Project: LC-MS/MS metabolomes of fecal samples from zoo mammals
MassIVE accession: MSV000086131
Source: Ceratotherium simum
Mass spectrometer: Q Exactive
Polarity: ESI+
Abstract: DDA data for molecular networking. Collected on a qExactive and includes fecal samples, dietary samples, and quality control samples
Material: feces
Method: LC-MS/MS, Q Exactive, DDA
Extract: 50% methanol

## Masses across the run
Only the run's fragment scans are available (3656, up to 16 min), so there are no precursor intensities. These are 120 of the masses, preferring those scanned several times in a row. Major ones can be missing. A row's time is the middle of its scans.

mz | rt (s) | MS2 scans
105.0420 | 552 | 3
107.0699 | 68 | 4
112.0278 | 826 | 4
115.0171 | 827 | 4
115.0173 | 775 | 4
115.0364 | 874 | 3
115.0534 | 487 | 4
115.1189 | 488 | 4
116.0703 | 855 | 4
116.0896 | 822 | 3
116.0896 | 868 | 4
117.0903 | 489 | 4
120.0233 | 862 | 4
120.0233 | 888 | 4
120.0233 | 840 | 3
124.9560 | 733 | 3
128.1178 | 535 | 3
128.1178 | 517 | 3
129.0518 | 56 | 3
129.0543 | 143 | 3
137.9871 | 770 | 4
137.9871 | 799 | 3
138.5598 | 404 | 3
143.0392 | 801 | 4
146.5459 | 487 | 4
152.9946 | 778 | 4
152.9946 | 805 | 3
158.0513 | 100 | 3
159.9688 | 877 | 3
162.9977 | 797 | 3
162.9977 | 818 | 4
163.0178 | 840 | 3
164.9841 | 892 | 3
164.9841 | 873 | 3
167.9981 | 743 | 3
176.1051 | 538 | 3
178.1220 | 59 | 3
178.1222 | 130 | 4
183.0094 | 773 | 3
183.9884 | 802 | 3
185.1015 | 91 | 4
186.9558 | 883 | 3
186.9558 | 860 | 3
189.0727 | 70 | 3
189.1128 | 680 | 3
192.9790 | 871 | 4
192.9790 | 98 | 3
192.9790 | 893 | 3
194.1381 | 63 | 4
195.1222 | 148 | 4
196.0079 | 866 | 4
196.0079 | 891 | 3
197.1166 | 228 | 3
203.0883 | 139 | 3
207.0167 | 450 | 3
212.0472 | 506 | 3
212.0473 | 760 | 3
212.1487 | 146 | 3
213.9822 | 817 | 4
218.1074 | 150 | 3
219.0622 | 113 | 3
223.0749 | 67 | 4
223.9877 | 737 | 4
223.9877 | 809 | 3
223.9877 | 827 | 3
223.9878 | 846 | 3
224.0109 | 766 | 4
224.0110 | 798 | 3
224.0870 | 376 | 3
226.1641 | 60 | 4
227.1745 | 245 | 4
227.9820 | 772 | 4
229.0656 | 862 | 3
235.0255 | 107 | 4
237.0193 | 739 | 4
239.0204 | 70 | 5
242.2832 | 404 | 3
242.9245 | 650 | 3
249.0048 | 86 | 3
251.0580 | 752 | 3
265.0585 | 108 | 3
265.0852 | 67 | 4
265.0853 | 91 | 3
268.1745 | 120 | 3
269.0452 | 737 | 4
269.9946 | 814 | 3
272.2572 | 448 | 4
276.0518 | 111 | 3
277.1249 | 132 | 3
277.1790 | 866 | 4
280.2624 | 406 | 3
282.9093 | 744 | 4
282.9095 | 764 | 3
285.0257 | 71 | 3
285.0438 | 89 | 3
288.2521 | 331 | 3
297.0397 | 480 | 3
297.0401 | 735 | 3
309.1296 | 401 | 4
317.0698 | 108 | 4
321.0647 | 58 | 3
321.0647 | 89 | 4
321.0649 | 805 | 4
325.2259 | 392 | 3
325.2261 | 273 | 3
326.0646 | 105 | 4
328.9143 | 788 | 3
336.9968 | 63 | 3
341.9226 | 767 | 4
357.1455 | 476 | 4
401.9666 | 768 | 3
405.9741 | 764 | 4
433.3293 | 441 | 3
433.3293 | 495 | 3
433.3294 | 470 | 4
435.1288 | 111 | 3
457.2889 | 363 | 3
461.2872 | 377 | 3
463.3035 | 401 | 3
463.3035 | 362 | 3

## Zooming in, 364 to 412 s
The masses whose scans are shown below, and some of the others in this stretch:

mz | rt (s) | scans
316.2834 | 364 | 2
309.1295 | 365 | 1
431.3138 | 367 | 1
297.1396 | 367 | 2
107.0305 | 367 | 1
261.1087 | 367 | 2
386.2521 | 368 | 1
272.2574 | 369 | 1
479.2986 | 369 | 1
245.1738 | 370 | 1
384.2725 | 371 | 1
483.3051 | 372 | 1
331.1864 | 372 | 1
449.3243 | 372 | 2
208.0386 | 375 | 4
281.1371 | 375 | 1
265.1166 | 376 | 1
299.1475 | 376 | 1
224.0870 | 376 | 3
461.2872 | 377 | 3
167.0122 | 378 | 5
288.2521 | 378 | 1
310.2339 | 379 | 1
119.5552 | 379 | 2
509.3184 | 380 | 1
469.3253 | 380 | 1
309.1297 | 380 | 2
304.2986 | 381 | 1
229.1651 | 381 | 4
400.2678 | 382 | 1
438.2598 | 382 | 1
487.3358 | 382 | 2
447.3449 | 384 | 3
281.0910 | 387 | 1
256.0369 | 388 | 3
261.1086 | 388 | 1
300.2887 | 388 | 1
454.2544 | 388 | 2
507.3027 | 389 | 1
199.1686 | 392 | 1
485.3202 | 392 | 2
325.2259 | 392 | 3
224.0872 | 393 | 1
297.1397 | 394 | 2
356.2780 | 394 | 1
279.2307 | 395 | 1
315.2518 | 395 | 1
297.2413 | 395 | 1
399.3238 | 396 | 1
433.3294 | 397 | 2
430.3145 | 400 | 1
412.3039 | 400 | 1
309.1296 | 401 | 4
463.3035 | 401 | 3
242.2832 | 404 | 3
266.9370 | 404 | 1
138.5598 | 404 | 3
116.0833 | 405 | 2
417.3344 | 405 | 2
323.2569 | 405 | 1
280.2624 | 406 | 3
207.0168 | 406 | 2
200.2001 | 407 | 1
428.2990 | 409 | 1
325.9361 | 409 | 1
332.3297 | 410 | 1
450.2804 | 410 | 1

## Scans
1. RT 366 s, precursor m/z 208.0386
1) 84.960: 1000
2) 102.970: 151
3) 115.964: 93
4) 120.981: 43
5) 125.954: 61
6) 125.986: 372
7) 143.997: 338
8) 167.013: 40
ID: Likely calcium adduct ion: CaC7H10N3O2+.

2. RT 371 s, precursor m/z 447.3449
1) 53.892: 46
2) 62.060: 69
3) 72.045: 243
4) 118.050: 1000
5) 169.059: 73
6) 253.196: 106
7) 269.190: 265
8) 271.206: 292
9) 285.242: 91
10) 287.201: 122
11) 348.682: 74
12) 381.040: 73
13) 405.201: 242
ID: Tentative composition C28H47O4+. This scan alone may not settle the call. Some main peaks are unassigned, so the spectrum may be mixed.

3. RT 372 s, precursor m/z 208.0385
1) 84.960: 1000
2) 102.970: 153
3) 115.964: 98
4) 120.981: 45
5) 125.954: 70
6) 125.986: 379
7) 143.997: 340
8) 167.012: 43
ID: Likely calcium adduct ion: CaC7H10N3O2+.

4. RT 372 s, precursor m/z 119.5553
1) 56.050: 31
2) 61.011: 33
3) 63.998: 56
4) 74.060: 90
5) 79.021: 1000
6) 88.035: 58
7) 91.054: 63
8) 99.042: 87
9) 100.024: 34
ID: Unassigned.

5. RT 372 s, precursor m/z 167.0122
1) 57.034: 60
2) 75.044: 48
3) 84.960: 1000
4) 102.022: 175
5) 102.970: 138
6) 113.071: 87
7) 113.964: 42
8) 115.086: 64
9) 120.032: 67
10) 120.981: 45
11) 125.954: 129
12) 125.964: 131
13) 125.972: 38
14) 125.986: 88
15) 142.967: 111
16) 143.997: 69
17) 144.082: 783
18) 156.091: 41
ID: Likely calcium adduct ion: CaC5H7N2O2+.

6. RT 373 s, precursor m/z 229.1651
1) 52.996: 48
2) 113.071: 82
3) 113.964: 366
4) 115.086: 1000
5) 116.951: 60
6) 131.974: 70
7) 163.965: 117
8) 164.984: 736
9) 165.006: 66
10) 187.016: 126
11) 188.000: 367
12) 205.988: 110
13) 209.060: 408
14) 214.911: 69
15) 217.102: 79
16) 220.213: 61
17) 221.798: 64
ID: Ion formula C10H21N4O2+; adduct and structure open.

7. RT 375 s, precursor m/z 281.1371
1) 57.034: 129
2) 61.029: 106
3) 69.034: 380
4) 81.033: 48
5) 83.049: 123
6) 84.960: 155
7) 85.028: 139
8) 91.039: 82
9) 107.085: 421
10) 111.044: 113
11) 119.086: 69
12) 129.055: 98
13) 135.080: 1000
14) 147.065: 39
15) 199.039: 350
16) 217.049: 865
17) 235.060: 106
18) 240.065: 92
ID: Ion formula C15H21O5+; adduct and structure open.
Peak formulas, by exact mass:
57.034 C3H5O+
61.029 C2H5O2+
69.034 C4H5O+
81.033 C5H5O+
83.049 C5H7O+ (C10H14O4 lost)
85.028 C4H5O2+ (C11H16O3 lost)
91.039 C3H7O3+ (C12H14O2 lost)
107.085 C8H11+ (C7H10O5 lost)
111.044 C6H7O2+ (C9H14O3 lost)
119.086 C9H11+ (C6H10O5 lost)
129.055 C6H9O3+ (C9H12O2 lost)
135.080 C9H11O+ (C6H10O4 lost)

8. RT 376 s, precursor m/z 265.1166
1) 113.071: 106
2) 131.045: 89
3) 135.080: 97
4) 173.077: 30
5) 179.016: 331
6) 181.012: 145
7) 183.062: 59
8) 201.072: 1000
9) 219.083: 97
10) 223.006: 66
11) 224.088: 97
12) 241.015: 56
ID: Low-mass fragments fit 135.080 C9H11O+, 113.071 C5H9N2O+.

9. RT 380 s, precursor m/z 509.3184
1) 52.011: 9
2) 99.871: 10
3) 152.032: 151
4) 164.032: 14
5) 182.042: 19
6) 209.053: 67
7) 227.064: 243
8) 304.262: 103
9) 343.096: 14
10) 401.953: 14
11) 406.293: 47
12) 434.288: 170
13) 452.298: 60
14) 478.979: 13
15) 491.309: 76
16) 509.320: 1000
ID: C25H46N2NaO7+; most likely C25H46N2O7 as [M+Na]+. No structure assigned. Likely class: Carboxylic acids and derivatives.
Possible structures for C25H46N2O7 [M+Na]+ (probability):
CCCCCCC(O)CCCCCCCCCCC(=O)NC(CCC(=O)NCC(=O)O)C(=O)O (in silico) 0.08
CCCCCCCCCCCCCCCC(O)CC(=O)NC(CCC(=O)O)C(=O)NCC(=O)O (in silico) 0.03
something else 0.89
Peak formulas, by exact mass:
152.032 C5H7NNaO3+
164.032 C6H7NNaO3+
182.042 C6H9NNaO4+
209.053 C7H10N2NaO4+
227.064 C7H12N2NaO5+
304.262 C18H35NNaO+
406.293 C22H41NNaO4+ (C3H5NO3 lost)
434.288 C23H41NNaO5+ (C2H5NO2 lost)
452.298 C23H43NNaO6+ (C2H3NO lost)
491.309 C25H44N2NaO6+ (H2O lost)
509.320 precursor

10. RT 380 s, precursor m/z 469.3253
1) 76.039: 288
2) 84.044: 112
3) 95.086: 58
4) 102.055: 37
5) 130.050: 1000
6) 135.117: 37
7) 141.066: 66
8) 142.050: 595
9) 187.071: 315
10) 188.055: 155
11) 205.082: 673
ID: Ion formula C25H45N2O6+; adduct and structure open. Likely class: Carboxylic acids and derivatives.
Peak formulas, by exact mass:
76.039 C2H6NO2+
84.044 C4H6NO+
95.086 C7H11+
130.050 C5H8NO3+
141.066 C6H9N2O2+
142.050 C6H8NO3+
187.071 C7H11N2O4+
188.055 C7H10NO5+
205.082 C7H13N2O5+

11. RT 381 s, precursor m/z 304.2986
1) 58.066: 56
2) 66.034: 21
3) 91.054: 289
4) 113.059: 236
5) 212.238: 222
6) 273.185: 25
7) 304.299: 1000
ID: Benzododecinium, CCCCCCCCCCCC[N+](C)(C)Cc1ccccc1 or a close isomer (C21H38N, [M]+). Likely class: Benzene and substituted derivatives.
Peak formulas, by exact mass:
58.066 C3H8N+
66.034 C4H4N+
91.054 C7H7+
212.238 C14H30N+ (C7H8 lost)
304.299 precursor

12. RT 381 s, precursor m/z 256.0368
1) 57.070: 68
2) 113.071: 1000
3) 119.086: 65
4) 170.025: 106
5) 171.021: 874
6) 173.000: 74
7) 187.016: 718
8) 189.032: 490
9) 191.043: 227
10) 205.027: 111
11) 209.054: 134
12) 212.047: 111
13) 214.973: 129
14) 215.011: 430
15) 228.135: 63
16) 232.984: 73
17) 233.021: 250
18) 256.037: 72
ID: Losses from the precursor: CO2 to 212.047. Low-mass fragments fit 119.086 C9H11+, 113.071 C5H9N2O+.

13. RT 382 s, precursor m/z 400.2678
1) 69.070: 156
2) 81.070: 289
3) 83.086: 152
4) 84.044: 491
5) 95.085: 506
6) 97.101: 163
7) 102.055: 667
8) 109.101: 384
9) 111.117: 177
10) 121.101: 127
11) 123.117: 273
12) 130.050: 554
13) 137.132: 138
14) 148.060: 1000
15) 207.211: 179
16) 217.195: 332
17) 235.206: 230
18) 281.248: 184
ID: C21H38NO6+; most likely C21H37NO6 as [M+H]+. No structure assigned. Likely class: Carboxylic acids and derivatives.
Possible structures for C21H37NO6 [M+H]+ (probability):
2-(2-oxohexadecanoylamino)pentanedioic acid, CCCCCCCCCCCCCCC(=O)C(=O)NC(CCC(=O)O)C(=O)O 0.16
CCCCCC(=O)CCCCCCCCCC(=O)NC(CCC(=O)O)C(=O)O (in silico) 0.10
something else 0.74
Peak formulas, by exact mass:
69.070 C5H9+
81.070 C6H9+
83.086 C6H11+
84.044 C4H6NO+
95.085 C7H11+
97.101 C7H13+
102.055 C4H8NO2+
109.101 C8H13+
111.117 C8H15+
121.101 C9H13+
123.117 C9H15+
130.050 C5H8NO3+
137.132 C10H17+
148.060 C5H10NO4+
207.211 C15H27+ (C6H11NO6 lost)
217.195 C16H25+ (C5H13NO6 lost)
235.206 C16H27O+ (C5H11NO5 lost)
281.248 C18H33O2+ (C3H5NO4 lost)

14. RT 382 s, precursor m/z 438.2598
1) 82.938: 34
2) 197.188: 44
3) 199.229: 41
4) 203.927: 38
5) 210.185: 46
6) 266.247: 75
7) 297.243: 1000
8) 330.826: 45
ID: lysophosphatidylethanolamine; LPE 15:1; C20H40NO7P; [M+H]+. Double-bond position and branching are not determined.
Peak formulas, by exact mass:
210.185 C13H24NO+
266.247 C17H32NO+ (C3H9O6P lost)
297.243 C18H33O3+ (C2H8NO4P lost)

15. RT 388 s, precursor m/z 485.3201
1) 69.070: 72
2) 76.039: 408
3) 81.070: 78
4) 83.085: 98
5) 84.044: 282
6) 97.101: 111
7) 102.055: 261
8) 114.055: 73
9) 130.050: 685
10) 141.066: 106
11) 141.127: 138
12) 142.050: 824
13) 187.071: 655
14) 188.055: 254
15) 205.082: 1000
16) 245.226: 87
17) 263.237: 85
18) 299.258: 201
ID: C25H45N2O7+; most likely C25H44N2O7 as [M+H]+. No structure assigned. Likely class: Carboxylic acids and derivatives.
Peak formulas, by exact mass:
69.070 C5H9+
76.039 C2H6NO2+
81.070 C6H9+
83.085 C6H11+
84.044 C4H6NO+
97.101 C7H13+
102.055 C4H8NO2+
114.055 C5H8NO2+
130.050 C5H8NO3+
141.066 C6H9N2O2+
141.127 C9H17O+
142.050 C6H8NO3+
187.071 C7H11N2O4+
188.055 C7H10NO5+
205.082 C7H13N2O5+
245.226 C18H29+
263.237 C18H31O+
299.258 C18H35O3+ (C7H10N2O4 lost)

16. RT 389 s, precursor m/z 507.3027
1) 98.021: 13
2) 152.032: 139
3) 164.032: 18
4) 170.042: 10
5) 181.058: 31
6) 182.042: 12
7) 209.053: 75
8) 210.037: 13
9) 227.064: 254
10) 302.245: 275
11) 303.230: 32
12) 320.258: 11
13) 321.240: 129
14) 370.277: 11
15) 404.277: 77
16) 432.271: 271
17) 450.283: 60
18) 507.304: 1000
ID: Comes out with scan 15, and together they fit one molecule, C25H44N2O7, as [M+H]+ there and [M+Na]+ here. So this ion is probably C25H44N2NaO7+.
Possible structures for C25H44N2O7 [M+Na]+ (probability):
O=CCCCCCCCCCCCCCCCCC(=O)NC(CCC(=O)NCC(=O)O)C(=O)O 0.43
something else 0.57
Peak formulas, by exact mass:
98.021 C2H5NNaO2+
152.032 C5H7NNaO3+
164.032 C6H7NNaO3+
181.058 C6H10N2NaO3+
182.042 C6H9NNaO4+
209.053 C7H10N2NaO4+
210.037 C7H9NNaO5+
227.064 C7H12N2NaO5+
302.245 C18H33NNaO+
303.230 C18H32NaO2+
321.240 C18H34NaO3+ (C7H10N2O4 lost)
404.277 C22H39NNaO4+ (C3H5NO3 lost)
432.271 C23H39NNaO5+ (C2H5NO2 lost)
450.283 C23H41NNaO6+ (C2H3NO lost)
507.304 precursor

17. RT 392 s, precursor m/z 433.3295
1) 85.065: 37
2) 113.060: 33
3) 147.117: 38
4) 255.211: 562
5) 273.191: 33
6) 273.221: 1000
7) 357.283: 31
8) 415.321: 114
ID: Ion formula C27H45O4+; adduct and structure open.
Peak formulas, by exact mass:
255.211 C19H27+ (C8H18O4 lost)
273.221 C19H29O+ (C8H16O3 lost)
415.321 C27H43O3+ (H2O lost)

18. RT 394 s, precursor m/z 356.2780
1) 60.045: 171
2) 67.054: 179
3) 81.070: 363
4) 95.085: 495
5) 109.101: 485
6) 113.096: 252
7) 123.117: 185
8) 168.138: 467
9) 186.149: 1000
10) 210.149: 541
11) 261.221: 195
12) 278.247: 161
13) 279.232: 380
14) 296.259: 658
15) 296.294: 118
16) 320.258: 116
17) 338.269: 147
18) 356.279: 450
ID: Ion formula C20H38NO4+; adduct and structure open.
Peak formulas, by exact mass:
60.045 C2H6NO+
67.054 C5H7+
81.070 C6H9+
95.085 C7H11+
109.101 C8H13+
113.096 C7H13O+
123.117 C9H15+
168.138 C10H18NO+ (C10H20O3 lost)
186.149 C10H20NO2+ (C10H18O2 lost)
210.149 C12H20NO2+ (C8H18O2 lost)
261.221 C18H29O+
278.247 C18H32NO+ (C2H6O3 lost)
279.232 C18H31O2+ (C2H7NO2 lost)
296.259 C18H34NO2+ (C2H4O2 lost)
320.258 C20H34NO2+ (2 H2O lost)
338.269 C20H36NO3+ (H2O lost)
356.279 precursor

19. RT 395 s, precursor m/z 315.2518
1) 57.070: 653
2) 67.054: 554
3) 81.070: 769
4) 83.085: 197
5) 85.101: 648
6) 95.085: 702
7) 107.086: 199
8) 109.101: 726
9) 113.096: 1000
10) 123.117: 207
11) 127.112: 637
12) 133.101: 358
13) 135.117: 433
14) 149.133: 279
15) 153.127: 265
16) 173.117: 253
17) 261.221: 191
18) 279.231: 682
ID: C18H35O4+; most likely C18H34O4 as [M+H]+. No structure assigned.
Peak formulas, by exact mass:
57.070 C4H9+
67.054 C5H7+
81.070 C6H9+
83.085 C6H11+
85.101 C6H13+
95.085 C7H11+
107.086 C8H11+
109.101 C8H13+
113.096 C7H13O+
123.117 C9H15+ (C9H20O4 lost)
127.112 C8H15O+ (C10H20O3 lost)
133.101 C10H13+
135.117 C10H15+
149.133 C11H17+
153.127 C10H17O+ (C8H18O3 lost)
173.117 C9H17O3+ (C9H18O lost)
261.221 C18H29O+ (3 H2O lost)
279.231 C18H31O2+ (2 H2O lost)

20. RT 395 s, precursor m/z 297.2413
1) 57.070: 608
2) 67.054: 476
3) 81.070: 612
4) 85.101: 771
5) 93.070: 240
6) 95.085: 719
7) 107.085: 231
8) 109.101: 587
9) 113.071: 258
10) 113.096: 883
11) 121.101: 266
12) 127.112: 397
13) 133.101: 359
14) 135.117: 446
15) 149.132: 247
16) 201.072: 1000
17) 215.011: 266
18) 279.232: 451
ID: Comes out with scan 19, and the two masses fit one molecule, C18H34O4, as [M+H]+ there and [M+H-H2O]+ here. The ion is then C18H33O3+.
Peak formulas, by exact mass:
57.070 C4H9+
67.054 C5H7+
81.070 C6H9+
85.101 C6H13+
93.070 C7H9+
95.085 C7H11+
107.085 C8H11+ (C10H22O3 lost)
109.101 C8H13+ (C10H20O3 lost)
113.096 C7H13O+ (C11H20O2 lost)
121.101 C9H13+ (C9H20O3 lost)
127.112 C8H15O+ (C10H18O2 lost)
133.101 C10H13+
135.117 C10H15+ (C8H18O3 lost)
149.132 C11H17+ (C7H16O3 lost)
279.232 C18H31O2+ (H2O lost)

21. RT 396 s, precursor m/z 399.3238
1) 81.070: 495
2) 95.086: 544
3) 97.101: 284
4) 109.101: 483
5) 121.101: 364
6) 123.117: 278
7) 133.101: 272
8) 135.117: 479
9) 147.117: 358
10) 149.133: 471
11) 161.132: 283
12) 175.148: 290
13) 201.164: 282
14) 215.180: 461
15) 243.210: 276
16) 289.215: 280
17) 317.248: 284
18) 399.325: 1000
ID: C27H43O2+; most likely C27H46O4 as [M+H-2H2O]+. No structure assigned.
Possible structures (probability):
3beta,7beta-Dihydroxy-5beta-cholestan-26-oic acid, CC(CCCC(C)C1CCC2C3C(O)CC4CC(O)CCC4(C)C3CCC12C)C(=O)O as [M+H-2H2O]+ 0.21
3-hydroxy-5-cholestenoic acid, CC(CCCC(C)C1CCC2C3CC=C4CC(O)CCC4(C)C3CCC12C)C(=O)O as [M+H-H2O]+ 0.20
something else 0.59
Peak formulas, by exact mass:
81.070 C6H9+
95.086 C7H11+
97.101 C7H13+
109.101 C8H13+
121.101 C9H13+
123.117 C9H15+
133.101 C10H13+
135.117 C10H15+
147.117 C11H15+
149.133 C11H17+
161.132 C12H17+
175.148 C13H19+
201.164 C15H21+ (C12H22O2 lost)
215.180 C16H23+ (C11H20O2 lost)
243.210 C18H27+ (C9H16O2 lost)
289.215 C19H29O2+ (C8H14 lost)
317.248 C21H33O2+ (C6H10 lost)
399.325 precursor

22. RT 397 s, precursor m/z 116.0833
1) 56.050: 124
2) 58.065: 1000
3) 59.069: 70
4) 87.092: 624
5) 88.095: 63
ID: Low-mass fragments fit 58.065 C3H8N+, 56.050 C3H6N+.

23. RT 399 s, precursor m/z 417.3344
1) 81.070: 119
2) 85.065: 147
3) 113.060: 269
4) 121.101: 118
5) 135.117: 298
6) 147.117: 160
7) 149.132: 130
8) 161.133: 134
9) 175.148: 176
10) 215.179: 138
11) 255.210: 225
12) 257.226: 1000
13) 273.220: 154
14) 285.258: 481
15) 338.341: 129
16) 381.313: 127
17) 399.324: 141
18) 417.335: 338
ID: Ion formula C27H45O3+; adduct and structure open.
Peak formulas, by exact mass:
81.070 C6H9+
85.065 C5H9O+
113.060 C6H9O2+
121.101 C9H13+
135.117 C10H15+
147.117 C11H15+
149.132 C11H17+
161.133 C12H17+
175.148 C13H19+
215.179 C16H23+
255.210 C19H27+ (C8H18O3 lost)
257.226 C19H29+ (C8H16O3 lost)
273.220 C19H29O+ (C8H16O2 lost)
285.258 C21H33+ (C6H12O3 lost)
399.324 C27H43O2+ (H2O lost)
417.335 precursor

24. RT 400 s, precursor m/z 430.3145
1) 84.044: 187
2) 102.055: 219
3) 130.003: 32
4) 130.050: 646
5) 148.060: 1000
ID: [M+H]+ of C23H43NO6; a weak lead is 2-(12-hydroxyoctadecanoylamino)pentanedioic acid, CCCCCCC(O)CCCCCCCCCCC(=O)NC(CCC(=O)O)C(=O)O or something close to it. Likely class: Carboxylic acids and derivatives.
Possible structures for C23H43NO6 [M+H]+ (probability):
2-(12-hydroxyoctadecanoylamino)pentanedioic acid, CCCCCCC(O)CCCCCCCCCCC(=O)NC(CCC(=O)O)C(=O)O 0.33
3-hydroxyoctadecanoyl glutamic acid, CCCCCCCCCCCCCCCC(O)CC(=O)NC(CCC(=O)O)C(=O)O (in silico) 0.06
something else 0.61
Peak formulas, by exact mass:
84.044 C4H6NO+
102.055 C4H8NO2+
130.050 C5H8NO3+
148.060 C5H10NO4+

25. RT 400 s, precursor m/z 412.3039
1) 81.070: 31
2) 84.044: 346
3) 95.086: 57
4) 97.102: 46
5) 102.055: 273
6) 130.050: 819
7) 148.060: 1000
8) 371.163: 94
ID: Elutes with scan 24, and the two masses fit one molecule, C23H43NO6, as [M+H]+ there and [M+H-H2O]+ here. From this scan alone: Tentatively the lipid FA 18:1 amide of glutamic acid (C23H41NO5, [M+H]+).
Peak formulas, by exact mass:
84.044 C4H6NO+
95.086 C7H11+
97.102 C7H13+
102.055 C4H8NO2+
130.050 C5H8NO3+
148.060 C5H10NO4+

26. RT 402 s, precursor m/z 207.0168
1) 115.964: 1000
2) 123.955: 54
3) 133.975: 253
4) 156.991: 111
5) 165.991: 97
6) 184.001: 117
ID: Likely inorganic or metal-containing ion.

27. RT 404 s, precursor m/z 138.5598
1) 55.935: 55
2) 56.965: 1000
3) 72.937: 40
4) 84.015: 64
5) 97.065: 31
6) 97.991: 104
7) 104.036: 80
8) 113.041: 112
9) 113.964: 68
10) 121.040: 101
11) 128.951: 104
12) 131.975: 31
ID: Likely inorganic or metal-containing ion. This scan alone may not settle the call.

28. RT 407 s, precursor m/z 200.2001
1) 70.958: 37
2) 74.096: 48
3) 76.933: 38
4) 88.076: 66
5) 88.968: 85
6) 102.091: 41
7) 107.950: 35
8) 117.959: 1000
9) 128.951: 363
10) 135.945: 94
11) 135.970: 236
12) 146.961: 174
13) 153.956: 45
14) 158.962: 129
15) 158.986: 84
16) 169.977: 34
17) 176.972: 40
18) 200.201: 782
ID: Ion formula C12H26NO+; adduct and structure open. Some main peaks are unassigned, so the spectrum may be mixed.

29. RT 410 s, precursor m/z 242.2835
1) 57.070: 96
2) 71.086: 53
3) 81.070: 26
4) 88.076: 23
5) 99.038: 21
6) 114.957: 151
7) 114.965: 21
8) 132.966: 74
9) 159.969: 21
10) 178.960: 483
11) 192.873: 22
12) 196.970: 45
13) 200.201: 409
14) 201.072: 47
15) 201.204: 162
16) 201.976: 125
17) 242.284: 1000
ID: Ion formula C16H36N+; adduct and structure open. This scan alone may not settle the call. Some main peaks are unassigned, so the spectrum may be mixed.

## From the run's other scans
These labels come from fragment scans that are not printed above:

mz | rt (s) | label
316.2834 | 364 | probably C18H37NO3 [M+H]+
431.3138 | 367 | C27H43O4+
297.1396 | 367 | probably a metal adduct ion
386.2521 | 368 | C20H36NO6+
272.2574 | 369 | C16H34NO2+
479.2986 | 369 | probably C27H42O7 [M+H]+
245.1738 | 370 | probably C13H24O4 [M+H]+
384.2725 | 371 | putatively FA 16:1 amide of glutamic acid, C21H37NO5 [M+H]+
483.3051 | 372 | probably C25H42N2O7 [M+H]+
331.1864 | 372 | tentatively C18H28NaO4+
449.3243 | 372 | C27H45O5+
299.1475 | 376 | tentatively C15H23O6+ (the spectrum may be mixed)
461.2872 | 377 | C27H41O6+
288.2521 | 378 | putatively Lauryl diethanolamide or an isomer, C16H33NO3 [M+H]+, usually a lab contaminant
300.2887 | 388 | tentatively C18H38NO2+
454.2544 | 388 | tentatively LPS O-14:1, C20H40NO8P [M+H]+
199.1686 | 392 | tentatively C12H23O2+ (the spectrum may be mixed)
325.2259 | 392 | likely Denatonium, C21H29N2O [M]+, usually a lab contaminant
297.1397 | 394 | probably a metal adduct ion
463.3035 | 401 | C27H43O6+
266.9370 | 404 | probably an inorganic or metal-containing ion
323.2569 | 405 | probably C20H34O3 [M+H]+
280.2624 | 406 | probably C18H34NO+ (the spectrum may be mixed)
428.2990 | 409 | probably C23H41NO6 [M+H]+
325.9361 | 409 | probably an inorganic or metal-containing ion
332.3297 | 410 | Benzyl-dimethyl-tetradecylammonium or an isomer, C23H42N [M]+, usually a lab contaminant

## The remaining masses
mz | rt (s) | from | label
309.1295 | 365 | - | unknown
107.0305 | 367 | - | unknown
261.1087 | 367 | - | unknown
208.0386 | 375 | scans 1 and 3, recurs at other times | probably a calcium adduct ion (perhaps background, or a peak's tail)
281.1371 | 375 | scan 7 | C15H21O5+
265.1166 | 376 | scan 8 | unknown
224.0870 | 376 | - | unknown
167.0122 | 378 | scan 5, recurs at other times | probably a calcium adduct ion (perhaps background, or a peak's tail)
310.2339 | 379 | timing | probably [M+Na]+ of the molecule that gives 288.2521 (putatively Lauryl diethanolamide or an isomer), usually a lab contaminant
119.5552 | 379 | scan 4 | unknown
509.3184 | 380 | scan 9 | probably C25H46N2O7 [M+Na]+
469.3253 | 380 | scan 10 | C25H45N2O6+
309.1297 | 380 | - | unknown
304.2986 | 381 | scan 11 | Benzododecinium or an isomer, C21H38N [M]+, usually a lab contaminant
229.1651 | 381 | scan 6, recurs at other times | probably C10H21N4O2+ (perhaps background, or a peak's tail)
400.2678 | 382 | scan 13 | probably C21H37NO6 [M+H]+
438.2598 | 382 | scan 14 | LPE 15:1, C20H40NO7P [M+H]+
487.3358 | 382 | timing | probably [M+H]+ of the molecule that gives 509.3184 (C25H46N2O7)
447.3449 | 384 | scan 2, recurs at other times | tentatively C28H47O4+ (the spectrum may be mixed) (perhaps background, or a peak's tail)
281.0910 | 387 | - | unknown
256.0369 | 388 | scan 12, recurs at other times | unknown (perhaps background, or a peak's tail)
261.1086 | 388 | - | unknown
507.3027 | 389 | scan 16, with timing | probably [M+Na]+ of the molecule that gives 485.3202 (C25H44N2O7)
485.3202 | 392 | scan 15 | probably C25H44N2O7 [M+H]+
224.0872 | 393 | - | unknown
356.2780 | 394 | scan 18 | C20H38NO4+
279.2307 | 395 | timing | probably [M+H-2H2O]+ of the molecule that gives 315.2518 (C18H34O4)
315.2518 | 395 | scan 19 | probably C18H34O4 [M+H]+
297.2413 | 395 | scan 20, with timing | probably [M+H-H2O]+ of the molecule that gives 315.2518 (C18H34O4)
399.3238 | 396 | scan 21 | probably C27H46O4 [M+H-2H2O]+
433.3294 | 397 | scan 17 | C27H45O4+
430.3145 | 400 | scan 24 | tentatively 2-(12-hydroxyoctadecanoylamino)pentanedioic acid or an isomer, C23H43NO6 [M+H]+
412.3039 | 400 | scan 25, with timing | tentatively FA 18:1 amide of glutamic acid, C23H41NO5 [M+H]+, though it may just be [M+H-H2O]+ of the molecule that gives 430.3145 (C23H43NO6)
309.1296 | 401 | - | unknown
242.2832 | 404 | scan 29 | probably C16H36N+ (the spectrum may be mixed)
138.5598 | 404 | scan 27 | probably an inorganic or metal-containing ion
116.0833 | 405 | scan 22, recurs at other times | unknown (perhaps background, or a peak's tail)
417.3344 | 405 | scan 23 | C27H45O3+
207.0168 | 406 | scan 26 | probably an inorganic or metal-containing ion
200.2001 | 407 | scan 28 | probably C12H26NO+ (the spectrum may be mixed)
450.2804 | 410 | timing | probably [M+Na]+ of the molecule that gives 428.2990 (C23H41NO6)

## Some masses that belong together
- At 378 s, 2 masses probably come from one molecule, putatively Lauryl diethanolamide or an isomer (C16H33NO3), usually a lab contaminant: 288.2521 [M+H]+ and 310.2339 [M+Na]+.
- At 380 s, 2 masses probably come from one molecule, C25H46N2O7: 509.3184 [M+Na]+ and 487.3358 [M+H]+.
- At 392 s, 2 masses probably come from one molecule, C25H44N2O7: 485.3202 [M+H]+ and 507.3027 [M+Na]+.
- At 395 s, 3 masses probably come from one molecule, C18H34O4: 315.2518 [M+H]+, 297.2413 [M+H-H2O]+ and 279.2307 [M+H-2H2O]+.
- At 409 s, 2 masses probably come from one molecule, C23H41NO6: 428.2990 [M+H]+ and 450.2804 [M+Na]+.